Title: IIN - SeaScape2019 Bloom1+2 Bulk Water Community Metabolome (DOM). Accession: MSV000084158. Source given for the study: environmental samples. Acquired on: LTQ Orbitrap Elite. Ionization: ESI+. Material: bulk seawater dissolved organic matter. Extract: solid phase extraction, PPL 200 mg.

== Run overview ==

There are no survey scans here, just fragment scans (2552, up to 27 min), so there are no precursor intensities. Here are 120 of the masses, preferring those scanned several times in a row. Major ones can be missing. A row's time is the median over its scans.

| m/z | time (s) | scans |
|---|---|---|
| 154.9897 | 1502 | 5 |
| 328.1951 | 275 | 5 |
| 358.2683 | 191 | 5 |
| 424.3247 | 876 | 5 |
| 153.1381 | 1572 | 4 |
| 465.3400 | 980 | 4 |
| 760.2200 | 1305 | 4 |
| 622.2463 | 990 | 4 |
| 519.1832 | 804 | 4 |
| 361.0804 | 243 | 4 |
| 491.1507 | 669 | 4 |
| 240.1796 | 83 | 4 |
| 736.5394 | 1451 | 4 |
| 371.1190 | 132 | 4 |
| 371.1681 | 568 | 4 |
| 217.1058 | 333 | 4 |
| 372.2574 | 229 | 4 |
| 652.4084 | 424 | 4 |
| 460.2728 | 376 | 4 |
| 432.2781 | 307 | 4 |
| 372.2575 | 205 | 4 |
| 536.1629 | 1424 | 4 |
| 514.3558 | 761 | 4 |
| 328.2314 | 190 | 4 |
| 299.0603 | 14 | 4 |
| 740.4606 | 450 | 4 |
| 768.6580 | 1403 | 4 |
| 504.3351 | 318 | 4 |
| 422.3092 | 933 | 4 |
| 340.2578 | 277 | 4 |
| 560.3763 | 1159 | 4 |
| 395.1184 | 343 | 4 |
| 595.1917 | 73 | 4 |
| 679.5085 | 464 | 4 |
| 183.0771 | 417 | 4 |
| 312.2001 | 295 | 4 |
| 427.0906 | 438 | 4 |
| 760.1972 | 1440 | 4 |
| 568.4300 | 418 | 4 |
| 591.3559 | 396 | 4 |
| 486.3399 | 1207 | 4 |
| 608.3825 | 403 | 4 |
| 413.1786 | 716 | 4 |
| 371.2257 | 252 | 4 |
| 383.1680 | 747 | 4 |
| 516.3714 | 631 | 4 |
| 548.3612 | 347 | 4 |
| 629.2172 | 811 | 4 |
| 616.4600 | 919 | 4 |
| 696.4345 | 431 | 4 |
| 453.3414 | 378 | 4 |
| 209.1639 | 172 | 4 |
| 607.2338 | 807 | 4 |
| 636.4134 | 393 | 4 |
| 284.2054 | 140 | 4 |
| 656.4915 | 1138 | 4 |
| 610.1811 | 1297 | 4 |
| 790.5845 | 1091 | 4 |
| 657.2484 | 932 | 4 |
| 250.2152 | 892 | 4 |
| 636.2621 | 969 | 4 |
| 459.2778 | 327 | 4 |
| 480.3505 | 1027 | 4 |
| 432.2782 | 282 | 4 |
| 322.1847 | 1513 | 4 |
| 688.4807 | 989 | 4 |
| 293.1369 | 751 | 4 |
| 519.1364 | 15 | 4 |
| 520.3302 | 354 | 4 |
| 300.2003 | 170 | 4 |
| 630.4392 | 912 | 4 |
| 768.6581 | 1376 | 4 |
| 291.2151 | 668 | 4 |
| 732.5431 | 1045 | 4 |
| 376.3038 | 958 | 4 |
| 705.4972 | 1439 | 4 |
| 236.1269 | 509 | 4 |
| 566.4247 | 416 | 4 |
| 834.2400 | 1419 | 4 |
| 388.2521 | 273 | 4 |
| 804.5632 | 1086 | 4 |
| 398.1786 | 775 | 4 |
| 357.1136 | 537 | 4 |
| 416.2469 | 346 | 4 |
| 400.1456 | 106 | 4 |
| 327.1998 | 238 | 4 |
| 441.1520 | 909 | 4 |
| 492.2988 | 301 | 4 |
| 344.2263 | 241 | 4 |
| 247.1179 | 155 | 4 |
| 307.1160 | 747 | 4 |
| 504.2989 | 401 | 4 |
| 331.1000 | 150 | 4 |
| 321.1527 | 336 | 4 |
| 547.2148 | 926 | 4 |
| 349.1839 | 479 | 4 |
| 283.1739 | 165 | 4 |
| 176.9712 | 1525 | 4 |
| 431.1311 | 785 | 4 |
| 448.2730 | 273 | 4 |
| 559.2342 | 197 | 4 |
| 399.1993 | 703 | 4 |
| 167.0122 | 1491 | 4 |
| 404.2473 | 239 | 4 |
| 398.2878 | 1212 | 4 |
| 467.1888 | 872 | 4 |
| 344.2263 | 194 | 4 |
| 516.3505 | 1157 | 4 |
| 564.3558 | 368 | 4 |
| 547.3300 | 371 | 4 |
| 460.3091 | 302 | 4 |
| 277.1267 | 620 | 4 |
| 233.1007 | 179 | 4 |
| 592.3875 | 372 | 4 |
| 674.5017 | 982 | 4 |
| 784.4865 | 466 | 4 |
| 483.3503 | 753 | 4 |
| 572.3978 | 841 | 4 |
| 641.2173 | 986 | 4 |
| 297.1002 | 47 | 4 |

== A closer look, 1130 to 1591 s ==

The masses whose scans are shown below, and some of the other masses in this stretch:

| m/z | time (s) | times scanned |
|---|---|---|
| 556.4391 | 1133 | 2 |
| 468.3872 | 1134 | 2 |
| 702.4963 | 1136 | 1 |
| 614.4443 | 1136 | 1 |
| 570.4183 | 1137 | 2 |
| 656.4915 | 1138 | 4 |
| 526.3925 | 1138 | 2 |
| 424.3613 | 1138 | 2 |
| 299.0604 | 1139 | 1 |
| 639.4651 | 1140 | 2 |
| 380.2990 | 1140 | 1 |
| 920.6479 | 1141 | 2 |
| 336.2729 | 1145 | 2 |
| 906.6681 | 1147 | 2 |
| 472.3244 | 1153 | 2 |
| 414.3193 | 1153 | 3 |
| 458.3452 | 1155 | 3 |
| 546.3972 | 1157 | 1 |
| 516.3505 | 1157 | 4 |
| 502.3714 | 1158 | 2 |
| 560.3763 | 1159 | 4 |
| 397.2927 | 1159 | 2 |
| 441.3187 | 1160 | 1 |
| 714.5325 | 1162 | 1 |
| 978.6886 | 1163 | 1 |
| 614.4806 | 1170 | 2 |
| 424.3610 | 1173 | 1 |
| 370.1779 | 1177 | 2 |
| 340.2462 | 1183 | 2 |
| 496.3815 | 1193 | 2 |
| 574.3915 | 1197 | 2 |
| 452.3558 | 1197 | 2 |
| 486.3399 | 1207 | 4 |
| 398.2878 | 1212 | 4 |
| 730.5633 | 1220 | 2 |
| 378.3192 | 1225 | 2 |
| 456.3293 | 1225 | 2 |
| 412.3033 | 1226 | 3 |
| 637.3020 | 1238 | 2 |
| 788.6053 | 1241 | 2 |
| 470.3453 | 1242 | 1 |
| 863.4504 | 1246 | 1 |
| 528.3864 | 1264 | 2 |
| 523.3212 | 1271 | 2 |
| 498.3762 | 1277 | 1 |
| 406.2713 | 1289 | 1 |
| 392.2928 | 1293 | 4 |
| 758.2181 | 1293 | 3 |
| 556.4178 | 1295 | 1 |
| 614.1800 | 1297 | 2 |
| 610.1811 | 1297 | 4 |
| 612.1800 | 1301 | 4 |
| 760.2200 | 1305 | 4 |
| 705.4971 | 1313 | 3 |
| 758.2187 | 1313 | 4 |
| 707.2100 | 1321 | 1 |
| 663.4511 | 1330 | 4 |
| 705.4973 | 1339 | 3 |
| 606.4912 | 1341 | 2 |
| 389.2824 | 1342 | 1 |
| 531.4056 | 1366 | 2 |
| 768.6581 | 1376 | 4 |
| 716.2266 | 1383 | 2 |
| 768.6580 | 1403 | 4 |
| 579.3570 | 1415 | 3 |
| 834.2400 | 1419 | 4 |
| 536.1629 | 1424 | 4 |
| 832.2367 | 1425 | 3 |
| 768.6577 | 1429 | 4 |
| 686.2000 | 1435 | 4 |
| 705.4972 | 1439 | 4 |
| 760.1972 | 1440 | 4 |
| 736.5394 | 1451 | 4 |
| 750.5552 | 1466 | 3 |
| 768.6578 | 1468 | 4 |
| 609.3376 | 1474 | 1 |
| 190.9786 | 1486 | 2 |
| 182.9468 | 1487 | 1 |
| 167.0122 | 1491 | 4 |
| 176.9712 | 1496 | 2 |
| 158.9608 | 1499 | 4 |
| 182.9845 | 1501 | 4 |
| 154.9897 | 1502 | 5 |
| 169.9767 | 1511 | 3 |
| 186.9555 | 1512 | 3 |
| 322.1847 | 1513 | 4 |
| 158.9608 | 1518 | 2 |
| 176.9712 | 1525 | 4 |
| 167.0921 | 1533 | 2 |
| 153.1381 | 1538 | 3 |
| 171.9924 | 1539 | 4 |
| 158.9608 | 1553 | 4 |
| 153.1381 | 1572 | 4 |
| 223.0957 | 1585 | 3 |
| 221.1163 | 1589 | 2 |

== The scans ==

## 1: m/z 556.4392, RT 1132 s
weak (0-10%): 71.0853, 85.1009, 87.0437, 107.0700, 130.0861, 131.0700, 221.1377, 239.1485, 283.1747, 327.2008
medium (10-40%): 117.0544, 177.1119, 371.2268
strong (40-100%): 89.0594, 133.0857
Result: Tentatively Octaethylene glycol monododecyl ether, CCCCCCCCCCCCOCCOCCOCCOCCOCCOCCOCCOCCO or a related isomer (C28H58O9, [M+NH4]+). Likely class: Organooxygen compounds.
Peaks:
89.0594: C4H9O2+
107.0700: C4H11O3+
117.0544: C5H9O3+
133.0857: C6H13O3+
177.1119: C8H17O4+
327.2008: C14H31O8+
371.2268: C16H35O9+

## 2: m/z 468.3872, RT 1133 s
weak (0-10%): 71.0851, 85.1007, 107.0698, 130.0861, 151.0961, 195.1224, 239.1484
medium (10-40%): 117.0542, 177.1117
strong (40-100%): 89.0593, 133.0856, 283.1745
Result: Likely formula C24H50O7 ([M+NH4]+, ion C24H54NO7+). Likely class: Organooxygen compounds.
Ranked candidates for C24H50O7 [M+NH4]+:
38% Hexaethylene glycol monododecyl ether, CCCCCCCCCCCCOCCOCCOCCOCCOCCOCCO
5% CCCCCCCCCCC(C)OCCOCCOCCOCCOCCOCCO (in silico)
57% something else
Peaks:
71.0851: C5H11+
85.1007: C6H13+
107.0698: C4H11O3+
117.0542: C5H9O3+
195.1224: C8H19O5+
239.1484: C10H23O6+
283.1745: C12H27O7+

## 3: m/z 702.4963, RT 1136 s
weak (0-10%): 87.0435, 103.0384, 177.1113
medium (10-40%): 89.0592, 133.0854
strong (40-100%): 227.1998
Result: Likely CCCCCCCCCCCC(=O)OCCOCCOCCOCCOCCOCCOCCOCCOCCOCCOCCO or a close isomer (C34H68O13, [M+NH4]+). Likely class: Fatty Acyls.
Peaks:
89.0592: C4H9O2+
103.0384: C4H7O3+
133.0854: C6H13O3+
227.1998: C14H27O2+

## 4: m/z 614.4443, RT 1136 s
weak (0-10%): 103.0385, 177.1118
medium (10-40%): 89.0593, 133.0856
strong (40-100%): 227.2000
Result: Likely CCCCCCCCCCCC(=O)OCCOCCOCCOCCOCCOCCOCCOCCOCCO or a close isomer (C30H60O11, [M+NH4]+). Likely class: Fatty Acyls.
Peaks:
89.0593: C4H9O2+
103.0385: C4H7O3+
133.0856: C6H13O3+
227.2000: C14H27O2+

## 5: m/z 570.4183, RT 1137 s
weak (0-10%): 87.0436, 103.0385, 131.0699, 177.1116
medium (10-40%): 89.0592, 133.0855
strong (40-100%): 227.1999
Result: Likely CCCCCCCCCCCC(=O)OCCOCCOCCOCCOCCOCCOCCOCCO or a close isomer (C28H56O10, [M+NH4]+).
Peaks:
89.0592: C4H9O2+
103.0385: C4H7O3+
133.0855: C6H13O3+
227.1999: C14H27O2+

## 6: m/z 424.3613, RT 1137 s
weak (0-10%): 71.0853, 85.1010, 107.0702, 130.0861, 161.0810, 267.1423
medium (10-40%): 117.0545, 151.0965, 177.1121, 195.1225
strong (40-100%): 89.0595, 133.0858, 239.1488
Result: Likely Laureth-5, CCCCCCCCCCCCOCCOCCOCCOCCOCCO or a close isomer (C22H46O6, [M+NH4]+). Likely class: Organooxygen compounds.
Ranked candidates for C22H46O6 [M+NH4]+:
48% Laureth-5, CCCCCCCCCCCCOCCOCCOCCOCCOCCO
17% CCCCCCCCCCC(C)OCCOCCOCCOCCOCCO
9% CCCCCCCCCC(CC)OCCOCCOCCOCCOCCO
4% CCCCCCCC(CCCC)OCCOCCOCCOCCOCCO
22% something else
Peaks:
71.0853: C5H11+
85.1010: C6H13+
107.0702: C4H11O3+
117.0545: C5H9O3+
151.0965: C6H15O4+
195.1225: C8H19O5+
239.1488: C10H23O6+

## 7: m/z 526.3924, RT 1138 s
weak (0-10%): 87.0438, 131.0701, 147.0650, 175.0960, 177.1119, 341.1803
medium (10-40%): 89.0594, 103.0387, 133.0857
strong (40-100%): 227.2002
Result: Tentatively CCCCCCCCCCCC(=O)OCCOCCOCCOCCOCCOCCOCCO or a related isomer (C26H52O9, [M+NH4]+). A better scan would help confirm this.
Peaks:
89.0594: C4H9O2+
103.0387: C4H7O3+
133.0857: C6H13O3+
227.2002: C14H27O2+

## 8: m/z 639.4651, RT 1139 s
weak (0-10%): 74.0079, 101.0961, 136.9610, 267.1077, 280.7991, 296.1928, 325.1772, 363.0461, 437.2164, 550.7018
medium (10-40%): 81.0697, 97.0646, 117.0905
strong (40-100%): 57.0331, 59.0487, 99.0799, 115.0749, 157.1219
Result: Tentative composition C33H67O11+. Likely class: Organooxygen compounds.
Ranked candidates:
8% PPG (11), CC(O)COC(C)COC(C)COC(C)COC(C)COC(C)COC(C)COC(C)COC(C)COC(C)COC(C)CO as [M+H-H2O]+
6% C=CCOCC(C)OCC(C)OCC(C)OCC(C)OCC(C)OCC(C)OCC(C)OCC(C)OCC(C)OCC(C)O as [M+H]+ (in silico)
6% C=CCOC(C)COC(C)COC(C)COC(C)COC(C)COC(C)COC(C)COC(C)COC(C)COC(C)CO as [M+H]+ (in silico)
80% something else
Peaks:
57.0331: C3H5O+
59.0487: C3H7O+
81.0697: C6H9+
97.0646: C6H9O+
99.0799: C6H11O+
101.0961: C6H13O+
115.0749: C6H11O2+
117.0905: C6H13O2+
157.1219: C9H17O2+

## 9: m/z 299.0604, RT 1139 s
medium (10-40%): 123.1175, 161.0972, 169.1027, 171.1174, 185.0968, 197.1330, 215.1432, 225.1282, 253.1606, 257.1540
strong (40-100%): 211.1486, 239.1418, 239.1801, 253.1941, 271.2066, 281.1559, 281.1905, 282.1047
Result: The ion is C9H15O11+. May be an in-source fragment.

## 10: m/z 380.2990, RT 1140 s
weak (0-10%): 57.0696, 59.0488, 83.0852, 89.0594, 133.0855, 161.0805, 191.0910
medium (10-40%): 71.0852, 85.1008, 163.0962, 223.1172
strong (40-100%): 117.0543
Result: Tentatively methyl 2-[2-[2-(2-decoxyethoxy)ethoxy]ethoxy]acetate, CCCCCCCCCCOCCOCCOCCOCC(=O)OC or a related isomer (C19H38O6, [M+NH4]+).
Peaks:
57.0696: C4H9+
71.0852: C5H11+
85.1008: C6H13+
117.0543: C5H9O3+
161.0805: C7H13O4+
163.0962: C7H15O4+
223.1172: C9H19O6+

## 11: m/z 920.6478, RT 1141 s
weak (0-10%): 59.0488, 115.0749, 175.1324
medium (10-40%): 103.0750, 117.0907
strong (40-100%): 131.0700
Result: Tentative composition C45H94NO17+.
Ranked candidates for C45H90O17 [M+NH4]+:
12% CC(O)COC(C)COC(C)COC(C)COC(C)COC(C)COC(C)COC(C)COC(C)COC(C)COC(C)COC(C)COC(C)COC(C)COC(C)C(=O)O (in silico)
5% CC(O)COC(C)COC(C)COC(C)COC(C)COC(C)COC(C)COC(C)COC(C)COC(C)COC(C)COC(C)COC(C)COC(C)COCCC(=O)O
83% something else
Peaks:
59.0488: C3H7O+
103.0750: C5H11O2+
117.0907: C6H13O2+
131.0700: C6H11O3+

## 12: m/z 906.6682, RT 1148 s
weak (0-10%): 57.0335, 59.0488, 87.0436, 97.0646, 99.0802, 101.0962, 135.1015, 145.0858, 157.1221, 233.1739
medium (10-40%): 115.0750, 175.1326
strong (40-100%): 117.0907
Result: Likely CC(O)COC(C)COC(C)COC(C)COC(C)COC(C)COC(C)COC(C)COC(C)COC(C)COC(C)COC(C)COC(C)COC(C)COC(C)CO (C45H92O16, [M+NH4]+). Likely class: Organooxygen compounds.
Ranked candidates for C45H92O16 [M+NH4]+:
76% CC(O)COC(C)COC(C)COC(C)COC(C)COC(C)COC(C)COC(C)COC(C)COC(C)COC(C)COC(C)COC(C)COC(C)COC(C)CO
24% something else
Peaks:
59.0488: C3H7O+
87.0436: C4H7O2+
99.0802: C6H11O+
115.0750: C6H11O2+
117.0907: C6H13O2+
175.1326: C9H19O3+
233.1739: C12H25O4+

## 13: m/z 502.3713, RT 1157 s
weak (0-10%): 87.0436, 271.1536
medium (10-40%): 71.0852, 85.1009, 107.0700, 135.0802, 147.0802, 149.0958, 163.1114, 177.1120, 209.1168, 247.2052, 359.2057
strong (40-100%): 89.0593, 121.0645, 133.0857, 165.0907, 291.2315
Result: Likely formula C27H48O7 ([M+NH4]+, ion C27H52NO7+). Likely class: Benzene and substituted derivatives.
Ranked candidates for C27H48O7 [M+NH4]+:
21% CCCCCCC(C)(C)c1ccc(OCCOCCOCCOCCOCCOCCO)cc1
14% CCCCCCCCCc1ccc(OCCOCCOCCOCCOCCOCCO)cc1
65% something else
Peaks:
71.0852: C5H11+
85.1009: C6H13+
87.0436: C4H7O2+
107.0700: C4H11O3+
121.0645: C8H9O+
135.0802: C9H11O+
147.0802: C10H11O+
149.0958: C10H13O+
163.1114: C11H15O+
165.0907: C10H13O2+
209.1168: C12H17O3+
247.2052: C17H27O+
271.1536: C14H23O5+
359.2057: C18H31O7+

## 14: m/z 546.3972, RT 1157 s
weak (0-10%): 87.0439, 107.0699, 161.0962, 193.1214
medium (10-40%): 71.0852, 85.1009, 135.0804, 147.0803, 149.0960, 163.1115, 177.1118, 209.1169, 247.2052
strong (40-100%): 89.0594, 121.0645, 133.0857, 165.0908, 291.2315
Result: Tentatively CCCCCCCCCc1ccc(OCCOCCOCCOCCOCCOCCOCCO)cc1 or a related isomer (C29H52O8, [M+NH4]+). Likely class: Benzene and substituted derivatives.
Ranked candidates for C29H52O8 [M+NH4]+:
21% CCCCCCCCCc1ccc(OCCOCCOCCOCCOCCOCCOCCO)cc1
18% CCCCCCC(C)(C)c1ccc(OCCOCCOCCOCCOCCOCCOCCO)cc1
61% something else
Peaks:
71.0852: C5H11+
85.1009: C6H13+
87.0439: C4H7O2+
107.0699: C4H11O3+
121.0645: C8H9O+
135.0804: C9H11O+
147.0803: C10H11O+
149.0960: C10H13O+
161.0962: C11H13O+
163.1115: C11H15O+
165.0908: C10H13O2+
193.1214: C12H17O2+
209.1169: C12H17O3+
247.2052: C17H27O+
291.2315: C19H31O2+

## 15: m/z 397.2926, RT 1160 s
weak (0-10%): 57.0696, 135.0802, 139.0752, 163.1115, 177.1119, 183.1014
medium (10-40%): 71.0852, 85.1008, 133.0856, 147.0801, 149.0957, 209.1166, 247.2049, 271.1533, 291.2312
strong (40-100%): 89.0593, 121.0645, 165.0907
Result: Likely formula C23H40O5 ([M+H]+, ion C23H41O5+).
Ranked candidates for C23H40O5 [M+H]+:
17% CCCCCCC(C)(C)c1ccc(OCCOCCOCCOCCO)cc1
15% nonoxynol 4, CCCCCCCCCc1ccc(OCCOCCOCCOCCO)cc1
68% something else
Peaks:
57.0696: C4H9+
71.0852: C5H11+
85.1008: C6H13+
121.0645: C8H9O+
135.0802: C9H11O+
139.0752: C8H11O2+
147.0801: C10H11O+
149.0957: C10H13O+
163.1115: C11H15O+
165.0907: C10H13O2+
183.1014: C10H15O3+
209.1166: C12H17O3+
247.2049: C17H27O+
271.1533: C14H23O5+
291.2312: C19H31O2+

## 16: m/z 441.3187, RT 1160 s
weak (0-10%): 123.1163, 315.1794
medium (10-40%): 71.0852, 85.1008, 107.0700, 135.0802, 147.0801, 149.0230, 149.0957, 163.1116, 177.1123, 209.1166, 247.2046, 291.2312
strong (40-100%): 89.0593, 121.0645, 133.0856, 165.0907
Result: Tentatively CCCCCCCCCc1ccc(OCCOCCOCCOCCOCCO)cc1 or a related isomer (C25H44O6, [M+H]+).
Ranked candidates for C25H44O6 [M+H]+:
28% CCCCCCCCCc1ccc(OCCOCCOCCOCCOCCO)cc1
14% CCCCCCC(C)(C)c1ccc(OCCOCCOCCOCCOCCO)cc1
58% something else
Peaks:
71.0852: C5H11+
85.1008: C6H13+
107.0700: C4H11O3+
121.0645: C8H9O+
123.1163: C9H15+
135.0802: C9H11O+
147.0801: C10H11O+
149.0230: C8H5O3+
149.0957: C10H13O+
163.1116: C11H15O+
165.0907: C10H13O2+
209.1166: C12H17O3+
247.2046: C17H27O+
291.2312: C19H31O2+
315.1794: C16H27O6+

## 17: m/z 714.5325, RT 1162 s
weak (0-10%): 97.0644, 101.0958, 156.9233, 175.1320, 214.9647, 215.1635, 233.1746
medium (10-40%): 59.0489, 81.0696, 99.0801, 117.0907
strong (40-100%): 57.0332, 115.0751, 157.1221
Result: Tentative composition C36H76NO12+.
Ranked candidates for C36H72O12 [M+NH4]+:
14% C=CCOCC(C)OCC(C)OCC(C)OCC(C)OCC(C)OCC(C)OCC(C)OCC(C)OCC(C)OCC(C)OCC(C)O (in silico)
86% something else
Peaks:
57.0332: C3H5O+
59.0489: C3H7O+
81.0696: C6H9+
97.0644: C6H9O+
99.0801: C6H11O+
101.0958: C6H13O+
115.0751: C6H11O2+
117.0907: C6H13O2+
157.1221: C9H17O2+
175.1320: C9H19O3+
215.1635: C12H23O3+

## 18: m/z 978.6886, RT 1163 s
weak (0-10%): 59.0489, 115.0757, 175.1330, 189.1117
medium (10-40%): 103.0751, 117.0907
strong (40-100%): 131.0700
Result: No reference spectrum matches. No formula scored well. Fragments with one fitting formula: 131.0700 C6H11O3+, 117.0907 C6H13O2+, 103.0751 C5H11O2+, 59.0489 C3H7O+.

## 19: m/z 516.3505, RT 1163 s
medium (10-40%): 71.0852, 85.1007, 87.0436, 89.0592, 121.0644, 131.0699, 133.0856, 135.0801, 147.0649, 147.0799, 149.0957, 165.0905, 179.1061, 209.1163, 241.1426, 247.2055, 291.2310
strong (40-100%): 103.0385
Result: Tentatively CCCCCCCCCc1ccc(OCCOCCOCCOCCOCCOCC(=O)O)cc1 or a related isomer (C27H46O8, [M+NH4]+).
Ranked candidates for C27H46O8 [M+NH4]+:
42% CCCCCCCCCc1ccc(OCCOCCOCCOCCOCCOCC(=O)O)cc1
8% CCC(C)CCC(CC)c1ccc(OCCOCCOCCOCCOCCOCC(=O)O)cc1
50% something else
Peaks:
71.0852: C5H11+
85.1007: C6H13+
87.0436: C4H7O2+
103.0385: C4H7O3+
121.0644: C8H9O+
131.0699: C6H11O3+
135.0801: C9H11O+
147.0649: C6H11O4+
147.0799: C10H11O+
149.0957: C10H13O+
165.0905: C10H13O2+
179.1061: C11H15O2+
209.1163: C12H17O3+
241.1426: C13H21O4+
247.2055: C17H27O+
291.2310: C19H31O2+

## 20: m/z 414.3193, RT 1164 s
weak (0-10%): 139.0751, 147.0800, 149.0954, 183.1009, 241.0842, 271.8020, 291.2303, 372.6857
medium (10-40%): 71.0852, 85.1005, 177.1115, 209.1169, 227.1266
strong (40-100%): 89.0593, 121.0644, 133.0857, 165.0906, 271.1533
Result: Likely formula C23H40O5 ([M+NH4]+, ion C23H44NO5+).
Peaks:
71.0852: C5H11+
85.1005: C6H13+
121.0644: C8H9O+
139.0751: C8H11O2+
147.0800: C10H11O+
149.0954: C10H13O+
165.0906: C10H13O2+
183.1009: C10H15O3+
209.1169: C12H17O3+
227.1266: C12H19O4+
271.1533: C14H23O5+

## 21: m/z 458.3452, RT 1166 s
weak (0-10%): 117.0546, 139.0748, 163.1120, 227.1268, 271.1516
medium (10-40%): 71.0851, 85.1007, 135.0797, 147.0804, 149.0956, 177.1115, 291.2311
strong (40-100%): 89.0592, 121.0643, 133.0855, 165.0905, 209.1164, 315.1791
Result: Likely formula C25H44O6 ([M+NH4]+, ion C25H48NO6+).
Ranked candidates for C25H44O6 [M+NH4]+:
28% CCCCCCC(C)(C)c1ccc(OCCOCCOCCOCCOCCO)cc1
14% CCCCCCCCCc1ccc(OCCOCCOCCOCCOCCO)cc1
58% something else
Peaks:
71.0851: C5H11+
85.1007: C6H13+
117.0546: C5H9O3+
121.0643: C8H9O+
135.0797: C9H11O+
139.0748: C8H11O2+
147.0804: C10H11O+
149.0956: C10H13O+
163.1120: C11H15O+
165.0905: C10H13O2+
209.1164: C12H17O3+
227.1268: C12H19O4+
315.1791: C16H27O6+

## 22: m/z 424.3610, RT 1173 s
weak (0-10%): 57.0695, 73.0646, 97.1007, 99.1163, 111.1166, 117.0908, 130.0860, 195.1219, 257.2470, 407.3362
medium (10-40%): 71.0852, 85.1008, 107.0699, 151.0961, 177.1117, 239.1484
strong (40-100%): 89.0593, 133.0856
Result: Likely Laureth-5, CCCCCCCCCCCCOCCOCCOCCOCCOCCO or a close isomer (C22H46O6, [M+NH4]+).
Peaks:
57.0695: C4H9+
71.0852: C5H11+
85.1008: C6H13+
107.0699: C4H11O3+
111.1166: C8H15+
151.0961: C6H15O4+
195.1219: C8H19O5+
239.1484: C10H23O6+
407.3362: C22H47O6+

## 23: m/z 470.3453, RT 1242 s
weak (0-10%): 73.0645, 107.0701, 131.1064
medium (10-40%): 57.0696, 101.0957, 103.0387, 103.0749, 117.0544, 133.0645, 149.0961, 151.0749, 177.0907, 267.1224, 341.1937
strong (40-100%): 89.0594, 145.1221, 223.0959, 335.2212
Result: Tentative composition C26H48NO6+.
Peaks:
57.0696: C4H9+
73.0645: C4H9O+
101.0957: C6H13O+
103.0387: C4H7O3+
103.0749: C5H11O2+
107.0701: C4H11O3+
117.0544: C5H9O3+
131.1064: C7H15O2+
133.0645: C9H9O+
145.1221: C8H17O2+
149.0961: C10H13O+
151.0749: C9H11O2+
177.0907: C11H13O2+
223.0959: C12H15O4+
341.1937: C18H29O6+

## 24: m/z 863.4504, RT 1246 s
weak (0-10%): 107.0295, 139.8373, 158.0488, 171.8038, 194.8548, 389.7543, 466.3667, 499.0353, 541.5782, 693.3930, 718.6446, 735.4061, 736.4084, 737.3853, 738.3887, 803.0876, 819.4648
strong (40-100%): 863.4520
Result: The ion is C47H68NaO13+. This ion alone may not settle the call.

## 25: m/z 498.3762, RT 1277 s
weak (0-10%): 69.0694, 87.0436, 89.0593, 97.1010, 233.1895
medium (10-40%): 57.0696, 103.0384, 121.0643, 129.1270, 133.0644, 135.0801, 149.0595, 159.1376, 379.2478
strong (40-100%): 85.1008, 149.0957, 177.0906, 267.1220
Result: Tentative composition C28H52NO6+.
Peaks:
57.0696: C4H9+
69.0694: C5H9+
85.1008: C6H13+
87.0436: C4H7O2+
97.1010: C7H13+
103.0384: C4H7O3+
121.0643: C8H9O+
129.1270: C8H17O+
133.0644: C9H9O+
135.0801: C9H11O+
149.0595: C9H9O2+
149.0957: C10H13O+
159.1376: C9H19O2+
177.0906: C11H13O2+
233.1895: C16H25O+
267.1220: C14H19O5+

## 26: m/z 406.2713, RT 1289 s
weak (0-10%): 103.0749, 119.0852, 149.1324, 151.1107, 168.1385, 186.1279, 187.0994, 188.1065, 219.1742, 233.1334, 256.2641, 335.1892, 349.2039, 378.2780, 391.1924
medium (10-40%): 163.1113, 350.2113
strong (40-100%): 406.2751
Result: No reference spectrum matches. Formula candidates: C27H36NO2+ 0.38. Mass differences fit CO to 378.2780. Fragments with one fitting formula: 163.1113 C11H15O+, 149.1324 C11H17+, 119.0852 C9H11+, 103.0749 C5H11O2+.

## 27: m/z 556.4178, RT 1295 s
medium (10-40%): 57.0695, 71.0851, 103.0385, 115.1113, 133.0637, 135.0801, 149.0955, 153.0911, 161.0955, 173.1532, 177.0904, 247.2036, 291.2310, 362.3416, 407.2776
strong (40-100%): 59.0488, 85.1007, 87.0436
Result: Tentative composition C31H58NO7+.
Peaks:
57.0695: C4H9+
59.0488: C3H7O+
71.0851: C5H11+
85.1007: C6H13+
87.0436: C4H7O2+
103.0385: C4H7O3+
115.1113: C7H15O+
133.0637: C9H9O+
135.0801: C9H11O+
149.0955: C10H13O+
153.0911: C9H13O2+
161.0955: C11H13O+
173.1532: C10H21O2+
177.0904: C11H13O2+
291.2310: C19H31O2+
362.3416: C24H44NO+

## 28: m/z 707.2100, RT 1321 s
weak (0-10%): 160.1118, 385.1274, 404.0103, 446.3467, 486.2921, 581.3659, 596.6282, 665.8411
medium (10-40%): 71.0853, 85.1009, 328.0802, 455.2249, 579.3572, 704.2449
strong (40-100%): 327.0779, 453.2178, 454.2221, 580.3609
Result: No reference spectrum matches. No formula scored well. Fragments with one fitting formula: 160.1118 C11H14N+, 85.1009 C6H13+, 71.0853 C5H11+.

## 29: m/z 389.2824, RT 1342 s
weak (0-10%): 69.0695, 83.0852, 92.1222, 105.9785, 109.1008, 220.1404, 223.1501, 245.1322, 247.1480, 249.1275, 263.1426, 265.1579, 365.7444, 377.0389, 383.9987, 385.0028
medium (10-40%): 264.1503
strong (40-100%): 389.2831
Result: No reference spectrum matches. Formula candidates: C28H37O+ 0.76. Assuming C28H37O+: assigned product ions: 265.1579 C19H21O+, 263.1426 C19H19O+, 249.1275 C18H17O+, 247.1480 C19H19+, 245.1322 C19H17+, 109.1008 C8H13+, 83.0852 C6H11+, 69.0695 C5H9+.

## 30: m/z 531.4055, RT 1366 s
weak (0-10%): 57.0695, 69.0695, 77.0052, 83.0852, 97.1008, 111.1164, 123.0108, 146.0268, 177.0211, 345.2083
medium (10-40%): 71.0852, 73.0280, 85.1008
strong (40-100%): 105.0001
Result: Likely CCCCCCCCCCCCOC(=O)CCSCCC(=O)OCCCCCCC(O)CCCCC or a close isomer (C30H58O5S, [M+H]+). Likely class: Carboxylic acids and derivatives.
Peaks:
57.0695: C4H9+
71.0852: C5H11+
73.0280: C3H5O2+
85.1008: C6H13+
97.1008: C7H13+
105.0001: C3H5O2S+
123.0108: C3H7O3S+

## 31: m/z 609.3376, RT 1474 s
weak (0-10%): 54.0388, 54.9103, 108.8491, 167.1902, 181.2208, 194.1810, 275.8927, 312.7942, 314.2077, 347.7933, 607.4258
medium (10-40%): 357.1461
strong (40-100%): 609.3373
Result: The ion is C34H50NaO8+. This ion alone may not settle the call.

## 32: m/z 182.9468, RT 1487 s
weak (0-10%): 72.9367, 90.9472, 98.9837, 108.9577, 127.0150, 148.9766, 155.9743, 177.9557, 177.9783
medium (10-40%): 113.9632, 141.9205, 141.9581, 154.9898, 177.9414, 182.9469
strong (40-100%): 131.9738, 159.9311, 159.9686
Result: Reads as inorganic or metal-containing ion.

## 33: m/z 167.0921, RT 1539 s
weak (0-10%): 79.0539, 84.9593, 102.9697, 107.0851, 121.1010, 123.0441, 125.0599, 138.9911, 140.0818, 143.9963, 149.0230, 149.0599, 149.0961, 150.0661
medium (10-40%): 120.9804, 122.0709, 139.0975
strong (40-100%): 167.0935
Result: Tentative composition C7H11N4O+.

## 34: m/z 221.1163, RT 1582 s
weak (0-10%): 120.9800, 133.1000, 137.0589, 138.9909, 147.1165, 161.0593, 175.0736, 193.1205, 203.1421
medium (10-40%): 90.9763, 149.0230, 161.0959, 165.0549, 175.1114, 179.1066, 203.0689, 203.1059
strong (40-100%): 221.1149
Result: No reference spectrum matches. No formula scored well. Mass differences fit H2O to 203.1059, C2H2O to 179.1066, CH2O2 to 175.1114, C2H4O2 to 161.0959. Fragments with one fitting formula: 147.1165 C11H15+.

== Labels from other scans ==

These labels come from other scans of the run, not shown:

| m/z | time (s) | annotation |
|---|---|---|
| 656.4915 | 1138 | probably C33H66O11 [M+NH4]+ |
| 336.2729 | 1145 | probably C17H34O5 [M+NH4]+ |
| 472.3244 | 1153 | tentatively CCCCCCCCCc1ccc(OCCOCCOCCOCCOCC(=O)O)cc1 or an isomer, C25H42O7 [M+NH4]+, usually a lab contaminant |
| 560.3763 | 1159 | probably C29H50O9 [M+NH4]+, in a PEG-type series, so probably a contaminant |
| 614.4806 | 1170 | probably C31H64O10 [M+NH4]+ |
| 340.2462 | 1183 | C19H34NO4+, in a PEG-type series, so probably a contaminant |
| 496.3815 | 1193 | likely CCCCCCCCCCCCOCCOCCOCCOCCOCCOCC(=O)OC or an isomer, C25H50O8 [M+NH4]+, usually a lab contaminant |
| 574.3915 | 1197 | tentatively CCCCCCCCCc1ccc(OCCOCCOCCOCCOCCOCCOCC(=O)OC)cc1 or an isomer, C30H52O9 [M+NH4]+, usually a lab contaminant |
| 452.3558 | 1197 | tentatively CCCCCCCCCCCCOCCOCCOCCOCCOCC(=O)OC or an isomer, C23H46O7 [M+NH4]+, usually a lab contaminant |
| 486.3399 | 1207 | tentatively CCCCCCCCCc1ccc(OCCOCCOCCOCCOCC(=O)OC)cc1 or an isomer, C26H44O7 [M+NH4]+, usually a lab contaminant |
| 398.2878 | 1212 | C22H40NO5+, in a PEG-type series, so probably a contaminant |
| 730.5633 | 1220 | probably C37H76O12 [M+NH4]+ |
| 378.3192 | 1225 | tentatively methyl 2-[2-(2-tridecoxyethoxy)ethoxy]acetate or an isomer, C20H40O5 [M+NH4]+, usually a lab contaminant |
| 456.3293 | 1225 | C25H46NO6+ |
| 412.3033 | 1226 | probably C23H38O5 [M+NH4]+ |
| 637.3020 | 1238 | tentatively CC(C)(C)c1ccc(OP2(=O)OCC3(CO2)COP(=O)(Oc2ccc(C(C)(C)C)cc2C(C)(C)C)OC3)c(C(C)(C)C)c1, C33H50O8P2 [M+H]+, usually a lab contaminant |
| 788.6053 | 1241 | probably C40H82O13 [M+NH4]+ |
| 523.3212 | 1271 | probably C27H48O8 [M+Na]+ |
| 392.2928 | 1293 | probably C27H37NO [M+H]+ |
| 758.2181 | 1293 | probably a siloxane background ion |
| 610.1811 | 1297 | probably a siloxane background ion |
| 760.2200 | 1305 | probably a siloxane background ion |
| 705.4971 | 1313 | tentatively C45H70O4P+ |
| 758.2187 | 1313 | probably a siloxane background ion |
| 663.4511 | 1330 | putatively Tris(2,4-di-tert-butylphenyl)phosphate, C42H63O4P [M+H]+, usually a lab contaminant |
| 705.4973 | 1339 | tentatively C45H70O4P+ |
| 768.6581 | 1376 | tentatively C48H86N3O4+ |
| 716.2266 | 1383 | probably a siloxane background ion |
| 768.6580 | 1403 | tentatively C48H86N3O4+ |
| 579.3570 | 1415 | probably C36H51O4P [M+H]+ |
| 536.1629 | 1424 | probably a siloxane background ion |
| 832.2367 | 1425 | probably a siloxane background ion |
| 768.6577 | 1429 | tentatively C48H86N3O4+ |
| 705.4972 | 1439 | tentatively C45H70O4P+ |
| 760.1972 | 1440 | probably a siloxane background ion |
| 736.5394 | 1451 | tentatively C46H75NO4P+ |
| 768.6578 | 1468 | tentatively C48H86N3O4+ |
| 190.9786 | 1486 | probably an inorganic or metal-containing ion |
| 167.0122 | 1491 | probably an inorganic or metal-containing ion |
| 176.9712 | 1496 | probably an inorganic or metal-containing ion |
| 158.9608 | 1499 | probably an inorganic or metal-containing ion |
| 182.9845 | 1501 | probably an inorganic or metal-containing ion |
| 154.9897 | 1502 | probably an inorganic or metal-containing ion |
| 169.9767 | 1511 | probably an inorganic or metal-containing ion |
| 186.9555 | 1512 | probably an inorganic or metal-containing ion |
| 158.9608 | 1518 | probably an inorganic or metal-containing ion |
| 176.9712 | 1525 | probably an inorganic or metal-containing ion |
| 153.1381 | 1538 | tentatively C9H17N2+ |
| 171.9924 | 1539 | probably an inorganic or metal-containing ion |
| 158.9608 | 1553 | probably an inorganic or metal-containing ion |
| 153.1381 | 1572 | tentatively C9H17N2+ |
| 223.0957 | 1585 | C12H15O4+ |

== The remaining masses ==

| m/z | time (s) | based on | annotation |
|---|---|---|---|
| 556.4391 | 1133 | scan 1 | tentatively Octaethylene glycol monododecyl ether or an isomer, C28H58O9 [M+NH4]+, usually a lab contaminant |
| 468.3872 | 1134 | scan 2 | probably C24H50O7 [M+NH4]+, in a PEG-type series, so probably a contaminant |
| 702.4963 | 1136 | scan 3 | likely CCCCCCCCCCCC(=O)OCCOCCOCCOCCOCCOCCOCCOCCOCCOCCOCCO or an isomer, C34H68O13 [M+NH4]+, usually a lab contaminant |
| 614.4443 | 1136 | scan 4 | likely CCCCCCCCCCCC(=O)OCCOCCOCCOCCOCCOCCOCCOCCOCCO or an isomer, C30H60O11 [M+NH4]+, usually a lab contaminant |
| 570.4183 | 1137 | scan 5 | likely CCCCCCCCCCCC(=O)OCCOCCOCCOCCOCCOCCOCCOCCO or an isomer, C28H56O10 [M+NH4]+, usually a lab contaminant |
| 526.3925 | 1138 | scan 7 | tentatively CCCCCCCCCCCC(=O)OCCOCCOCCOCCOCCOCCOCCO or an isomer, C26H52O9 [M+NH4]+, usually a lab contaminant |
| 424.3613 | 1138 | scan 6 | likely Laureth-5 or an isomer, C22H46O6 [M+NH4]+, usually a lab contaminant |
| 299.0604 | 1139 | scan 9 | probably C9H15O11+ |
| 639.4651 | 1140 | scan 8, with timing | probably [M+H]+ of the molecule that gives 656.4915 (C33H66O11) |
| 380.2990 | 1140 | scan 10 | tentatively methyl 2-[2-[2-(2-decoxyethoxy)ethoxy]ethoxy]acetate or an isomer, C19H38O6 [M+NH4]+, usually a lab contaminant |
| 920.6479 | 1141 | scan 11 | tentatively C45H94NO17+ |
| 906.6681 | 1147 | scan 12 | likely CC(O)COC(C)COC(C)COC(C)COC(C)COC(C)COC(C)COC(C)COC(C)COC(C)COC(C)COC(C)COC(C)COC(C)COC(C)CO, C45H92O16 [M+NH4]+, usually a lab contaminant |
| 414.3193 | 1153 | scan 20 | probably C23H40O5 [M+NH4]+, in a PEG-type series, so probably a contaminant |
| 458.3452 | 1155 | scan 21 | probably C25H44O6 [M+NH4]+, in a PEG-type series, so probably a contaminant |
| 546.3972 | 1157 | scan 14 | tentatively CCCCCCCCCc1ccc(OCCOCCOCCOCCOCCOCCOCCO)cc1 or an isomer, C29H52O8 [M+NH4]+, usually a lab contaminant |
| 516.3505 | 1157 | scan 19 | tentatively CCCCCCCCCc1ccc(OCCOCCOCCOCCOCCOCC(=O)O)cc1 or an isomer, C27H46O8 [M+NH4]+, usually a lab contaminant |
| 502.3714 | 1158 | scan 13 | probably C27H48O7 [M+NH4]+, in a PEG-type series, so probably a contaminant |
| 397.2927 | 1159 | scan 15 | probably C23H40O5 [M+H]+ |
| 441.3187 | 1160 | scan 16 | tentatively CCCCCCCCCc1ccc(OCCOCCOCCOCCOCCO)cc1 or an isomer, C25H44O6 [M+H]+, usually a lab contaminant |
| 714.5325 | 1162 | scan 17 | tentatively C36H76NO12+ |
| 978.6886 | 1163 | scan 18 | no label |
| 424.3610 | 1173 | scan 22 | likely Laureth-5 or an isomer, C22H46O6 [M+NH4]+, usually a lab contaminant |
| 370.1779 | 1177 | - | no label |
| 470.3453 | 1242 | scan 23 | tentatively C26H48NO6+ |
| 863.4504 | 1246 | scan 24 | probably C47H68NaO13+ |
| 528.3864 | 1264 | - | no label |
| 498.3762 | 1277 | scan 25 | tentatively C28H52NO6+ |
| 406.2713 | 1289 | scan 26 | no label |
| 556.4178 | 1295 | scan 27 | tentatively C31H58NO7+ |
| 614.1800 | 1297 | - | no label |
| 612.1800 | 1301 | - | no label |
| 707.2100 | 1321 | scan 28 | no label |
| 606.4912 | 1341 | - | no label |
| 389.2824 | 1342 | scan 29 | no label |
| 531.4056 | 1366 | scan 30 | likely CCCCCCCCCCCCOC(=O)CCSCCC(=O)OCCCCCCC(O)CCCCC or an isomer, C30H58O5S [M+H]+, usually a lab contaminant |
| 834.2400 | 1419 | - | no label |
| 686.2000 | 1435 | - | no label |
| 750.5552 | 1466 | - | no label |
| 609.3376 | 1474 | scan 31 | probably C34H50NaO8+ |
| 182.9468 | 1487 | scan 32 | probably an inorganic or metal-containing ion |
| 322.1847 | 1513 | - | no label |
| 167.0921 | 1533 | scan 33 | tentatively C7H11N4O+ |
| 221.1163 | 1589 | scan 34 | no label |

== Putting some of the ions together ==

- At 1138 s, 2 masses probably come from one molecule, C33H66O11: 656.4915 [M+NH4]+ and 639.4651 [M+H]+.